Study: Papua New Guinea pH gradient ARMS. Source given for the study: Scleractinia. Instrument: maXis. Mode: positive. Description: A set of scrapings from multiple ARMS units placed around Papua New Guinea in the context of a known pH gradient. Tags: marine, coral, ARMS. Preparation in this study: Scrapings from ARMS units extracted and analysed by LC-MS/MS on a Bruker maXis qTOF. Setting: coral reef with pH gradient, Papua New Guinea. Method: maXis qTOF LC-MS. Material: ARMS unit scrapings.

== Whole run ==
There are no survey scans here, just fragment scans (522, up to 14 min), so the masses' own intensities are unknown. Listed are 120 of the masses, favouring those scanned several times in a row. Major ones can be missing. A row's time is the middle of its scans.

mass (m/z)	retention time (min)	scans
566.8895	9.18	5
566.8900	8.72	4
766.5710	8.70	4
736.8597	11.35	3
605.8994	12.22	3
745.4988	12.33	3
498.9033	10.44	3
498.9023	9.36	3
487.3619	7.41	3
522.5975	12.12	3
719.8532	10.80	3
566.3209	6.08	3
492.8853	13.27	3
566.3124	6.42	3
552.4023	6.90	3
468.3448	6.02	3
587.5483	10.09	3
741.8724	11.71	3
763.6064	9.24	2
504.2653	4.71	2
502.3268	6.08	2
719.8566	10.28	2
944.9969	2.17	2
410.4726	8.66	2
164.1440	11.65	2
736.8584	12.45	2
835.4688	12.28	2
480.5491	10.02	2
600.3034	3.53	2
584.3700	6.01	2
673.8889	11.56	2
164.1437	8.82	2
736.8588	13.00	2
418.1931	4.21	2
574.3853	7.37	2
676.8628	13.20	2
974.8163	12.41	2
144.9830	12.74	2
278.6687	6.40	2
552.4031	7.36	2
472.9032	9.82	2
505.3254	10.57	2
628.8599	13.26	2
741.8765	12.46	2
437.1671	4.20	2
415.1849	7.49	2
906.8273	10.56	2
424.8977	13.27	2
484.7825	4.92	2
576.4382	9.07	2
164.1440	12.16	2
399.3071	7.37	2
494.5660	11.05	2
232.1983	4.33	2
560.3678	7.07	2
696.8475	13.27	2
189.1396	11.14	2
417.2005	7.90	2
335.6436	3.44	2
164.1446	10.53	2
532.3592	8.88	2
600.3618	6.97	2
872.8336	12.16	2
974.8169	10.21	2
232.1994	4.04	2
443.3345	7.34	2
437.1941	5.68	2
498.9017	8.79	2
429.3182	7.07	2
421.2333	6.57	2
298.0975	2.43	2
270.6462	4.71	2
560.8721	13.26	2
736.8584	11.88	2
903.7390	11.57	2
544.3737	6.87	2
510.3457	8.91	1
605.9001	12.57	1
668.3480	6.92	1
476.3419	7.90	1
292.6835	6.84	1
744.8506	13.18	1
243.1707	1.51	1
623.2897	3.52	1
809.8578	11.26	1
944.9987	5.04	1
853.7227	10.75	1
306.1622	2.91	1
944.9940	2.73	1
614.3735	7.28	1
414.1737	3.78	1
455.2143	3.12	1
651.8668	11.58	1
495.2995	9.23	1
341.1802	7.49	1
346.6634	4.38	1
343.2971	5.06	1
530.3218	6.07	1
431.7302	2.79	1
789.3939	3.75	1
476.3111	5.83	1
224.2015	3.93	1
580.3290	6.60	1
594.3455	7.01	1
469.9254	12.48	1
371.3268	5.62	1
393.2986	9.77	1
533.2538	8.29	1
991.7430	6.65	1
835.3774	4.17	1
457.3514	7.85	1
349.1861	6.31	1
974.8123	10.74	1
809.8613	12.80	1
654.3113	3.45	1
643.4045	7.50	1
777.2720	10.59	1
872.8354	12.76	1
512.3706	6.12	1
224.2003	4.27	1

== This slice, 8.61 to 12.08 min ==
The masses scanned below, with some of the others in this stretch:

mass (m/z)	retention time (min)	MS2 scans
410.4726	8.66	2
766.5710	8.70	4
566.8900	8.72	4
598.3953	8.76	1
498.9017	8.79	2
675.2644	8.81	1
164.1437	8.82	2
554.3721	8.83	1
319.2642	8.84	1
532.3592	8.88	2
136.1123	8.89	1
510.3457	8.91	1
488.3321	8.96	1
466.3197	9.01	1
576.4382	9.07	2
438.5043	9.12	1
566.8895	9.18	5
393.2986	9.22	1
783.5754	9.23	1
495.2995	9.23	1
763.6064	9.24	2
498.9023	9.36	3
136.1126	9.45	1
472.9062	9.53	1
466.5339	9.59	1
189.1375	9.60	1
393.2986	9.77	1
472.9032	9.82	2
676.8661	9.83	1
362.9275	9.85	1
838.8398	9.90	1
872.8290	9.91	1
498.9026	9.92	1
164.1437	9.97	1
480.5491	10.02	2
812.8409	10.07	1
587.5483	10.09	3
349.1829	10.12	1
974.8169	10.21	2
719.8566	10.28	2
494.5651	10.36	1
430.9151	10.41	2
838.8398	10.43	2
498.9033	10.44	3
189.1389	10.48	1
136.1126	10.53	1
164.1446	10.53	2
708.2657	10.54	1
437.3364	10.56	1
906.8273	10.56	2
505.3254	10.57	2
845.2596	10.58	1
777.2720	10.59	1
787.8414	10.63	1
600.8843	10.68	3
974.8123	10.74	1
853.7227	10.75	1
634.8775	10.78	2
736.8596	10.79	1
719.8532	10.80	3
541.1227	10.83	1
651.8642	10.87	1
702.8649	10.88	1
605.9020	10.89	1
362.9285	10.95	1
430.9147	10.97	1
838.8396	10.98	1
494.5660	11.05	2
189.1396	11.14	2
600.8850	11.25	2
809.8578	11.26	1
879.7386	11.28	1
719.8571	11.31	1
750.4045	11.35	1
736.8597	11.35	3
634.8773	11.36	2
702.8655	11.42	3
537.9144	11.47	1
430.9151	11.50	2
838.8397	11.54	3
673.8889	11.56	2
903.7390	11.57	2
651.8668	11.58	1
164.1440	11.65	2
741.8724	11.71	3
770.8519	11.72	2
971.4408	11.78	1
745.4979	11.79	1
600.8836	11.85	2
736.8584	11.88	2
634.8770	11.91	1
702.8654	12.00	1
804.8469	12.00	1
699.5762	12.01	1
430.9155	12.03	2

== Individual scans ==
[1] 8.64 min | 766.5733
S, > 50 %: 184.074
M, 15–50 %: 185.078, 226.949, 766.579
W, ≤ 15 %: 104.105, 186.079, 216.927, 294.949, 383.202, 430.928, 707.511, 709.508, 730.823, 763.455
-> The ion is C44H81NO7P+. Estimated probability 0.91. Class: Glycerophospholipids.
Peak formulas, by exact mass: 766.579: C44H81NO7P+ (precursor) | 709.508: C41H74O7P+

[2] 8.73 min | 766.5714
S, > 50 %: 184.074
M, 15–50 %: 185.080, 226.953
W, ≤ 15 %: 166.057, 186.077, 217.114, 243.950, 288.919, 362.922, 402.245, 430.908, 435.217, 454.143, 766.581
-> The ion is C44H81NO7P+. Estimated probability 0.93. Class: Glycerophospholipids.

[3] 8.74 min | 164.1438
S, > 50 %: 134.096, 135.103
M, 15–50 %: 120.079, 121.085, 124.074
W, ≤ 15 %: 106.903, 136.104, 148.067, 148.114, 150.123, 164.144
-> Likely formula C11H17N ([M+H]+, ion C11H18N+). Estimated probability 0.91.
Peak formulas, by exact mass: 164.144: C11H18N+ (precursor) | 134.096: C9H12N+ | 120.079: C8H10N+

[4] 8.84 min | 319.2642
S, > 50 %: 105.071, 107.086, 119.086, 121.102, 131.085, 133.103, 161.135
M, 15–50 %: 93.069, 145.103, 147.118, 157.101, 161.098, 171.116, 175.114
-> Best ion formula, uncertain: C21H35O2+. Estimated probability 0.87.
Peak formulas, by exact mass: 171.116: C13H15+ | 157.101: C12H13+ | 147.118: C11H15+ | 131.085: C10H11+ | 121.102: C9H13+ | 119.086: C9H11+ | 107.086: C8H11+ | 105.071: C8H9+ | 93.069: C7H9+
Candidates for C21H34O2 [M+H]+, with the chance of each: 3alpha-hydroxy-5alpha-pregnan-20-one, CC(=O)C1CCC2C3CCC4CC(O)CCC4(C)C3CCC12C: 10% | COC1CCC2C3CCC4CC(=O)C(C)CC4(C)C3CCC12C: 8% | COC1CCC2(C)C(=CCC3C2CCC2(C)C(OC)CCC32)C1: 5% | Methasterone, CC1CC2(C)C(CCC3C2CCC2(C)C3CCC2(C)O)CC1=O: 5% | CCC12CCC(=O)CC1CCC1C3CCC(OC)C3(C)CCC12: 3% | none of these: 69%

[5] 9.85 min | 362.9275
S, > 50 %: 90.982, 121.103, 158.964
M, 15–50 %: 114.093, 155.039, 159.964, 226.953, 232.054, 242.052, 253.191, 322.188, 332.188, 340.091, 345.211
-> Reads as salt cluster ion. A better scan would help confirm this. Estimated probability 0.74.

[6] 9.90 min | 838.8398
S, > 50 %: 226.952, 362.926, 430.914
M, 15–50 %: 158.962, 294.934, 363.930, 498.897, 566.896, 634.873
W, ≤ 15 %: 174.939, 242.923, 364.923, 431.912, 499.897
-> Reads as salt cluster ion. A better scan would help confirm this. Estimated probability 0.91.

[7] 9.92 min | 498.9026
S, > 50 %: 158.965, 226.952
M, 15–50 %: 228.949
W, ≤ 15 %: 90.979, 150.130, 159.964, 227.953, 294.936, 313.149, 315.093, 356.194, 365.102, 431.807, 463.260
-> Reads as salt cluster ion. A better scan would help confirm this. Estimated probability 0.74.

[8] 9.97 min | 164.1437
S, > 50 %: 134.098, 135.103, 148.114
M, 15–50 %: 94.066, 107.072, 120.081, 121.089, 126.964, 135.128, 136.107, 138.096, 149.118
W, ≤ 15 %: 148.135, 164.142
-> Likely formula C11H17N ([M+H]+, ion C11H18N+). Some main peaks are unassigned, so the spectrum may be mixed.

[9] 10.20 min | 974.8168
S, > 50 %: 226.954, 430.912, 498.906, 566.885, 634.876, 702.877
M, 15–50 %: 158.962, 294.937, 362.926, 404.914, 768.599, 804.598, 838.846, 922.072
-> Best ion formula, uncertain: C63H108NO6+. Some main peaks are unassigned, so the spectrum may be mixed.

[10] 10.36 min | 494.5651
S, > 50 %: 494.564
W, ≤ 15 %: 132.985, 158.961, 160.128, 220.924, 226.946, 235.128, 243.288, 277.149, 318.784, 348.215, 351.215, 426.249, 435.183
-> Best ion formula, uncertain: C34H72N+. A better scan would help confirm this.

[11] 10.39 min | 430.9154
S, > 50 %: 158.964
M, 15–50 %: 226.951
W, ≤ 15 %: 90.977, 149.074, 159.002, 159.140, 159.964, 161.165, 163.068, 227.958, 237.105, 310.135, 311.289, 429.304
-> Reads as salt cluster ion. Estimated probability 0.80.

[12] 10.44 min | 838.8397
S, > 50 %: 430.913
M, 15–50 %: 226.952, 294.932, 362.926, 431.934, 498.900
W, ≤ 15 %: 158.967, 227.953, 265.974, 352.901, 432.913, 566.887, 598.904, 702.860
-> Reads as salt cluster ion. A better scan would help confirm this. Estimated probability 0.91.

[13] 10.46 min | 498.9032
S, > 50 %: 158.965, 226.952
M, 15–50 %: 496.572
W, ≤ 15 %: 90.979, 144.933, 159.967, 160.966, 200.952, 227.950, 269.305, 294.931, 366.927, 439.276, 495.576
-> Reads as salt cluster ion. Estimated probability 0.80.

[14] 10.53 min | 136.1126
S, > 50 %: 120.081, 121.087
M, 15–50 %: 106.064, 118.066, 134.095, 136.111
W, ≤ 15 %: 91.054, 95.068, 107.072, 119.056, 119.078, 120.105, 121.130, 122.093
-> The ion is C9H14N+. Estimated probability 1.00. Class: Pyridines and derivatives.
Peak formulas, by exact mass: 136.111: C9H14N+ (precursor) | 120.081: C8H10N+ | 106.064: C7H8N+ | 91.054: C7H7+

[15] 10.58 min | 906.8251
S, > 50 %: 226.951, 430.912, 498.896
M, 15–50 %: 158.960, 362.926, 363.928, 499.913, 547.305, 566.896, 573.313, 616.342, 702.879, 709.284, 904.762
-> Reads as salt cluster ion. A better scan would help confirm this. Estimated probability 0.88.

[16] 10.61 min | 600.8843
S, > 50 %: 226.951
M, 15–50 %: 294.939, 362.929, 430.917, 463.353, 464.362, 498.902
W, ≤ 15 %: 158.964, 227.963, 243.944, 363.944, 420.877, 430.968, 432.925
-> Reads as inorganic or metal-containing ion. A better scan would help confirm this. Estimated probability 0.78.

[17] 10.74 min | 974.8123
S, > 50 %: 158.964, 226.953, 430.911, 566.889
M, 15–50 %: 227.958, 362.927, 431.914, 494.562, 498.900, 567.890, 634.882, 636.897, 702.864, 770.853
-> Best ion formula, uncertain: C63H108NO6+. A better scan would help confirm this. Some main peaks are unassigned, so the spectrum may be mixed.

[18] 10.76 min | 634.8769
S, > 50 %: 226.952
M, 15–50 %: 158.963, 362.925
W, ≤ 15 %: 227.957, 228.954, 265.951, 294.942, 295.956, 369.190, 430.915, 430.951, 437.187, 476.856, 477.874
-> Reads as salt cluster ion. Estimated probability 0.80.

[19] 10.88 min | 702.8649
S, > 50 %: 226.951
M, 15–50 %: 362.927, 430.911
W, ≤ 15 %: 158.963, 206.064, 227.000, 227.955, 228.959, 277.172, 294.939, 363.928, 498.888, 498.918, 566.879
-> Reads as salt cluster ion. A better scan would help confirm this. Estimated probability 0.63.

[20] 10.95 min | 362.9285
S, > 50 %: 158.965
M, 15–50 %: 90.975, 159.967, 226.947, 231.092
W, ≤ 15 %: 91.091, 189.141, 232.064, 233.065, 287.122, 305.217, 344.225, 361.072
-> Reads as salt cluster ion. Estimated probability 0.80.

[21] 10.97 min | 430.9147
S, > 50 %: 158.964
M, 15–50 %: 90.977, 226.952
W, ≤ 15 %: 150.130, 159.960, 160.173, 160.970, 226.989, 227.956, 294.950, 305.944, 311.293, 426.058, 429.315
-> Reads as salt cluster ion. Estimated probability 0.84.

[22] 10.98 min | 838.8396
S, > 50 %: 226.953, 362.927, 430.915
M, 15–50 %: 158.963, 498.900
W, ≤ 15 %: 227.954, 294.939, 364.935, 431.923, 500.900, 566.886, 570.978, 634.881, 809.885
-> Reads as salt cluster ion. Estimated probability 0.92.

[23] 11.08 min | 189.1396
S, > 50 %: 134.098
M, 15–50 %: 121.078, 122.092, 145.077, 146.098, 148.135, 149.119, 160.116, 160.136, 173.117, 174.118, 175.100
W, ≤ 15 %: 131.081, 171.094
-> Best ion formula, uncertain: C12H17N2+. A better scan would help confirm this. Estimated probability 0.70.
Peak formulas, by exact mass: 146.098: C10H12N+ | 145.077: C9H9N2+ | 134.098: C9H12N+

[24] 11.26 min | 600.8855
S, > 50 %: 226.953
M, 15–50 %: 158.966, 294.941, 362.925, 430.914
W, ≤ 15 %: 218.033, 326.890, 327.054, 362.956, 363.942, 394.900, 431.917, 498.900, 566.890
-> Reads as inorganic or metal-containing ion. A better scan would help confirm this. Estimated probability 0.78.

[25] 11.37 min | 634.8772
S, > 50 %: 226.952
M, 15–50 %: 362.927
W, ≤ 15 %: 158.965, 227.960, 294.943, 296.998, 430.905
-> Reads as salt cluster ion. Estimated probability 0.80.

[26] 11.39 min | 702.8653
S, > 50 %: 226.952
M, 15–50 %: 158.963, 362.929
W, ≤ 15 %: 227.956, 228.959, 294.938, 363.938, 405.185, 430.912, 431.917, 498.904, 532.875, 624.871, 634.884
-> Reads as salt cluster ion. A better scan would help confirm this. Estimated probability 0.58.

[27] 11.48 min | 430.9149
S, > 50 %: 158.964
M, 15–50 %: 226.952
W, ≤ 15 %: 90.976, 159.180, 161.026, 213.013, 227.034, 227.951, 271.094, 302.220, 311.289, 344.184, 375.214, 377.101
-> Reads as salt cluster ion. Estimated probability 0.80.

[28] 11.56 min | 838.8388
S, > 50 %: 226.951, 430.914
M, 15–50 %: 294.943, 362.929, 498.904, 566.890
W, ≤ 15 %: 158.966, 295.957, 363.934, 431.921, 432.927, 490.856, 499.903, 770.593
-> Reads as salt cluster ion. Estimated probability 0.71.

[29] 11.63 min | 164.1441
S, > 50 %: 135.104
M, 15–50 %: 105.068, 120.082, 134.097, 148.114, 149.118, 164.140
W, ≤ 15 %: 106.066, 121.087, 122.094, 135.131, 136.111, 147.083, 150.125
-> Likely formula C11H17N ([M+H]+, ion C11H18N+). Estimated probability 0.98. Class: Pyridines and derivatives.
Peak formulas, by exact mass: 136.111: C9H14N+ | 134.097: C9H12N+ | 120.082: C8H10N+ | 106.066: C7H8N+ | 105.068: C8H9+

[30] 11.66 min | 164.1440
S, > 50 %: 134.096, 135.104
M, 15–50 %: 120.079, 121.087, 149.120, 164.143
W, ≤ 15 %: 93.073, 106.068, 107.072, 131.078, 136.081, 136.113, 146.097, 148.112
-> Likely formula C11H17N ([M+H]+, ion C11H18N+). Estimated probability 0.98. Class: Pyridines and derivatives.
Peak formulas, by exact mass: 164.143: C11H18N+ (precursor) | 148.112: C10H14N+ | 136.113: C9H14N+ | 134.096: C9H12N+ | 120.079: C8H10N+

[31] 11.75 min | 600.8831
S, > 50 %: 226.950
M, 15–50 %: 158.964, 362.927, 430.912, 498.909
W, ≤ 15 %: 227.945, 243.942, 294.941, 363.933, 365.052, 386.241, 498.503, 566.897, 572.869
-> Reads as inorganic or metal-containing ion. A better scan would help confirm this. Estimated probability 0.78.

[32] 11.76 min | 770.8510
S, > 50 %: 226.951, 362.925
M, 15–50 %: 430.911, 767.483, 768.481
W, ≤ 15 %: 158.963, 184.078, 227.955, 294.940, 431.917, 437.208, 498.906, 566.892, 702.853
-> Reads as salt cluster ion. Estimated probability 0.90.

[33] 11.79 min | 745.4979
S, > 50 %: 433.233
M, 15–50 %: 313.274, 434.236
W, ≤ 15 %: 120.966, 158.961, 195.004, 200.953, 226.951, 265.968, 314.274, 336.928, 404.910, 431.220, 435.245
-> Best ion formula, uncertain: C38H75NaO10P+.
Peak formulas, by exact mass: 313.274: C19H37O3+

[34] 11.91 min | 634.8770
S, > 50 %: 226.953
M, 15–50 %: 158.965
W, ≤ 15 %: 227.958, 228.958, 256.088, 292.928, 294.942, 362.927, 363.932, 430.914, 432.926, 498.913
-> Reads as salt cluster ion. Estimated probability 0.80.

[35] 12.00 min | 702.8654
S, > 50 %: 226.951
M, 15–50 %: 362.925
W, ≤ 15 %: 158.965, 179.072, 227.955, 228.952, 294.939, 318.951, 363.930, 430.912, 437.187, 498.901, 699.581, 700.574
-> Reads as salt cluster ion. A better scan would help confirm this. Estimated probability 0.62.

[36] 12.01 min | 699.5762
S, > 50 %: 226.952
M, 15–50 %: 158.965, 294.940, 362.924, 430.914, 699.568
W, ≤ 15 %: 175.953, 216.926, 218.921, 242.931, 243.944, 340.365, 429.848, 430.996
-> Reads as inorganic or metal-containing ion. A better scan would help confirm this. Estimated probability 0.52.

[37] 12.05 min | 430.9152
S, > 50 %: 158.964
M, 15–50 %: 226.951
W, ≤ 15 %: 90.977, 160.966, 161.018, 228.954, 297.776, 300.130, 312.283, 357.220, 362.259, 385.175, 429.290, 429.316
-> Reads as salt cluster ion. Estimated probability 0.80.

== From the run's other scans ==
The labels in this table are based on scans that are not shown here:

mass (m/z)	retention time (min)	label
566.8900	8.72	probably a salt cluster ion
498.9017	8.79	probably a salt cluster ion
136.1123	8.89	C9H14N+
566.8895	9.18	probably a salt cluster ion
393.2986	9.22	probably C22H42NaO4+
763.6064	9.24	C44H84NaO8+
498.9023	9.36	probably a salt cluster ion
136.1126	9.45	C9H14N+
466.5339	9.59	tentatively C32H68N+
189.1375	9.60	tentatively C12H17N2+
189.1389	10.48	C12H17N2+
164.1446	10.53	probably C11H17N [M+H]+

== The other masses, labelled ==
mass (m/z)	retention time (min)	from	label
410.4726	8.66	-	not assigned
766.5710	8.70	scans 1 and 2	C44H81NO7P+
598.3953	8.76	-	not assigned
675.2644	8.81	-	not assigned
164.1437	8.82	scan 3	probably C11H17N [M+H]+
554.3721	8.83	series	likely an ethoxylated polymer, one of a series 44.026 Da apart in neutral mass
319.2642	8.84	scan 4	tentatively C21H35O2+
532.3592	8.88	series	likely an ethoxylated polymer, one of a series 44.026 Da apart in neutral mass
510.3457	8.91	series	likely an ethoxylated polymer, one of a series 44.026 Da apart in neutral mass
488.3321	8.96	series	likely an ethoxylated polymer, one of a series 44.026 Da apart in neutral mass
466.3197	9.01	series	likely an ethoxylated polymer, one of a series 44.026 Da apart in neutral mass
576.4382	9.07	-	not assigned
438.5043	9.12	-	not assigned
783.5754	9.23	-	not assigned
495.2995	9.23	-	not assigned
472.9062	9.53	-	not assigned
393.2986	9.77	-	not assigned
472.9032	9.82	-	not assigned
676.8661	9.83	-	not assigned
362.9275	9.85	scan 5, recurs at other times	probably a salt cluster ion (perhaps background, or a peak's tail)
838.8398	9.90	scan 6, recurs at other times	probably a salt cluster ion (perhaps background, or a peak's tail)
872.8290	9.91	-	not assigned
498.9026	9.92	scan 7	probably a salt cluster ion
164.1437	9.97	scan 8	probably C11H17N [M+H]+ (the spectrum may be mixed)
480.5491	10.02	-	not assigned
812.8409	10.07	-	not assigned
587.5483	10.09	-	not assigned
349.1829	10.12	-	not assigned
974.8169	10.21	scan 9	tentatively C63H108NO6+ (the spectrum may be mixed)
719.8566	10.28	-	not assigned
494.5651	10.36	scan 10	tentatively C34H72N+
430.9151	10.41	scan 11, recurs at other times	probably a salt cluster ion (perhaps background, or a peak's tail)
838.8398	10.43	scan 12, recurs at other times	probably a salt cluster ion (perhaps background, or a peak's tail)
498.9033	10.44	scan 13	probably a salt cluster ion
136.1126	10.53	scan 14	C9H14N+
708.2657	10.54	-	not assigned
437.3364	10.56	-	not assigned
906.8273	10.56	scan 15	probably a salt cluster ion
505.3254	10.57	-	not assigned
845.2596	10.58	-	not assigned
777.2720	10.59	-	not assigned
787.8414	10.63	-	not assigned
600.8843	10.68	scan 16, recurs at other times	probably an inorganic or metal-containing ion (perhaps background, or a peak's tail)
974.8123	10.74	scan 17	tentatively C63H108NO6+ (the spectrum may be mixed)
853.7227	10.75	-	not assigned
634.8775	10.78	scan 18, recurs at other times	probably a salt cluster ion (perhaps background, or a peak's tail)
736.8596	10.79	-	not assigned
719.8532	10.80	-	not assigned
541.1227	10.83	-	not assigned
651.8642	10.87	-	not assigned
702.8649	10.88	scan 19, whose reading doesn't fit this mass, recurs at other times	not assigned (perhaps background, or a peak's tail)
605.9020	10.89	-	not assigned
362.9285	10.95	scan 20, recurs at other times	probably a salt cluster ion (perhaps background, or a peak's tail)
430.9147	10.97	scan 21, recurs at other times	probably a salt cluster ion (perhaps background, or a peak's tail)
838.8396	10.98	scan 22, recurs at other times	probably a salt cluster ion (perhaps background, or a peak's tail)
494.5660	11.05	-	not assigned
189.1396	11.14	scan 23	tentatively C12H17N2+
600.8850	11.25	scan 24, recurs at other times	probably an inorganic or metal-containing ion (perhaps background, or a peak's tail)
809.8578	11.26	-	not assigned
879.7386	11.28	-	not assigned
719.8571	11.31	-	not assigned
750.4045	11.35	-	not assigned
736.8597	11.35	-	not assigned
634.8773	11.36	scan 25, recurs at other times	probably a salt cluster ion (perhaps background, or a peak's tail)
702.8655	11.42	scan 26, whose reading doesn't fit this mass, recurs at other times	not assigned (perhaps background, or a peak's tail)
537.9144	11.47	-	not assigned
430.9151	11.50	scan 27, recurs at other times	probably a salt cluster ion (perhaps background, or a peak's tail)
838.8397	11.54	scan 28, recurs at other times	probably a salt cluster ion (perhaps background, or a peak's tail)
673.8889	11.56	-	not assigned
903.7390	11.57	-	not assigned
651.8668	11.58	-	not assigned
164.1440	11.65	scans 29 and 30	probably C11H17N [M+H]+
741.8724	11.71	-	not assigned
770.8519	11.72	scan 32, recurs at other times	probably a salt cluster ion (perhaps background, or a peak's tail)
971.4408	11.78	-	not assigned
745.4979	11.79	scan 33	tentatively C38H75NaO10P+
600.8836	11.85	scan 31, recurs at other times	probably an inorganic or metal-containing ion (perhaps background, or a peak's tail)
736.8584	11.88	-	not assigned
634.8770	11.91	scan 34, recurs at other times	probably a salt cluster ion (perhaps background, or a peak's tail)
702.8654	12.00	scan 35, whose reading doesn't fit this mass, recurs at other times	not assigned (perhaps background, or a peak's tail)
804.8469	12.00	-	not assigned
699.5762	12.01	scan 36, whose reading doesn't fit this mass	not assigned
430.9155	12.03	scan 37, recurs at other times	probably a salt cluster ion (perhaps background, or a peak's tail)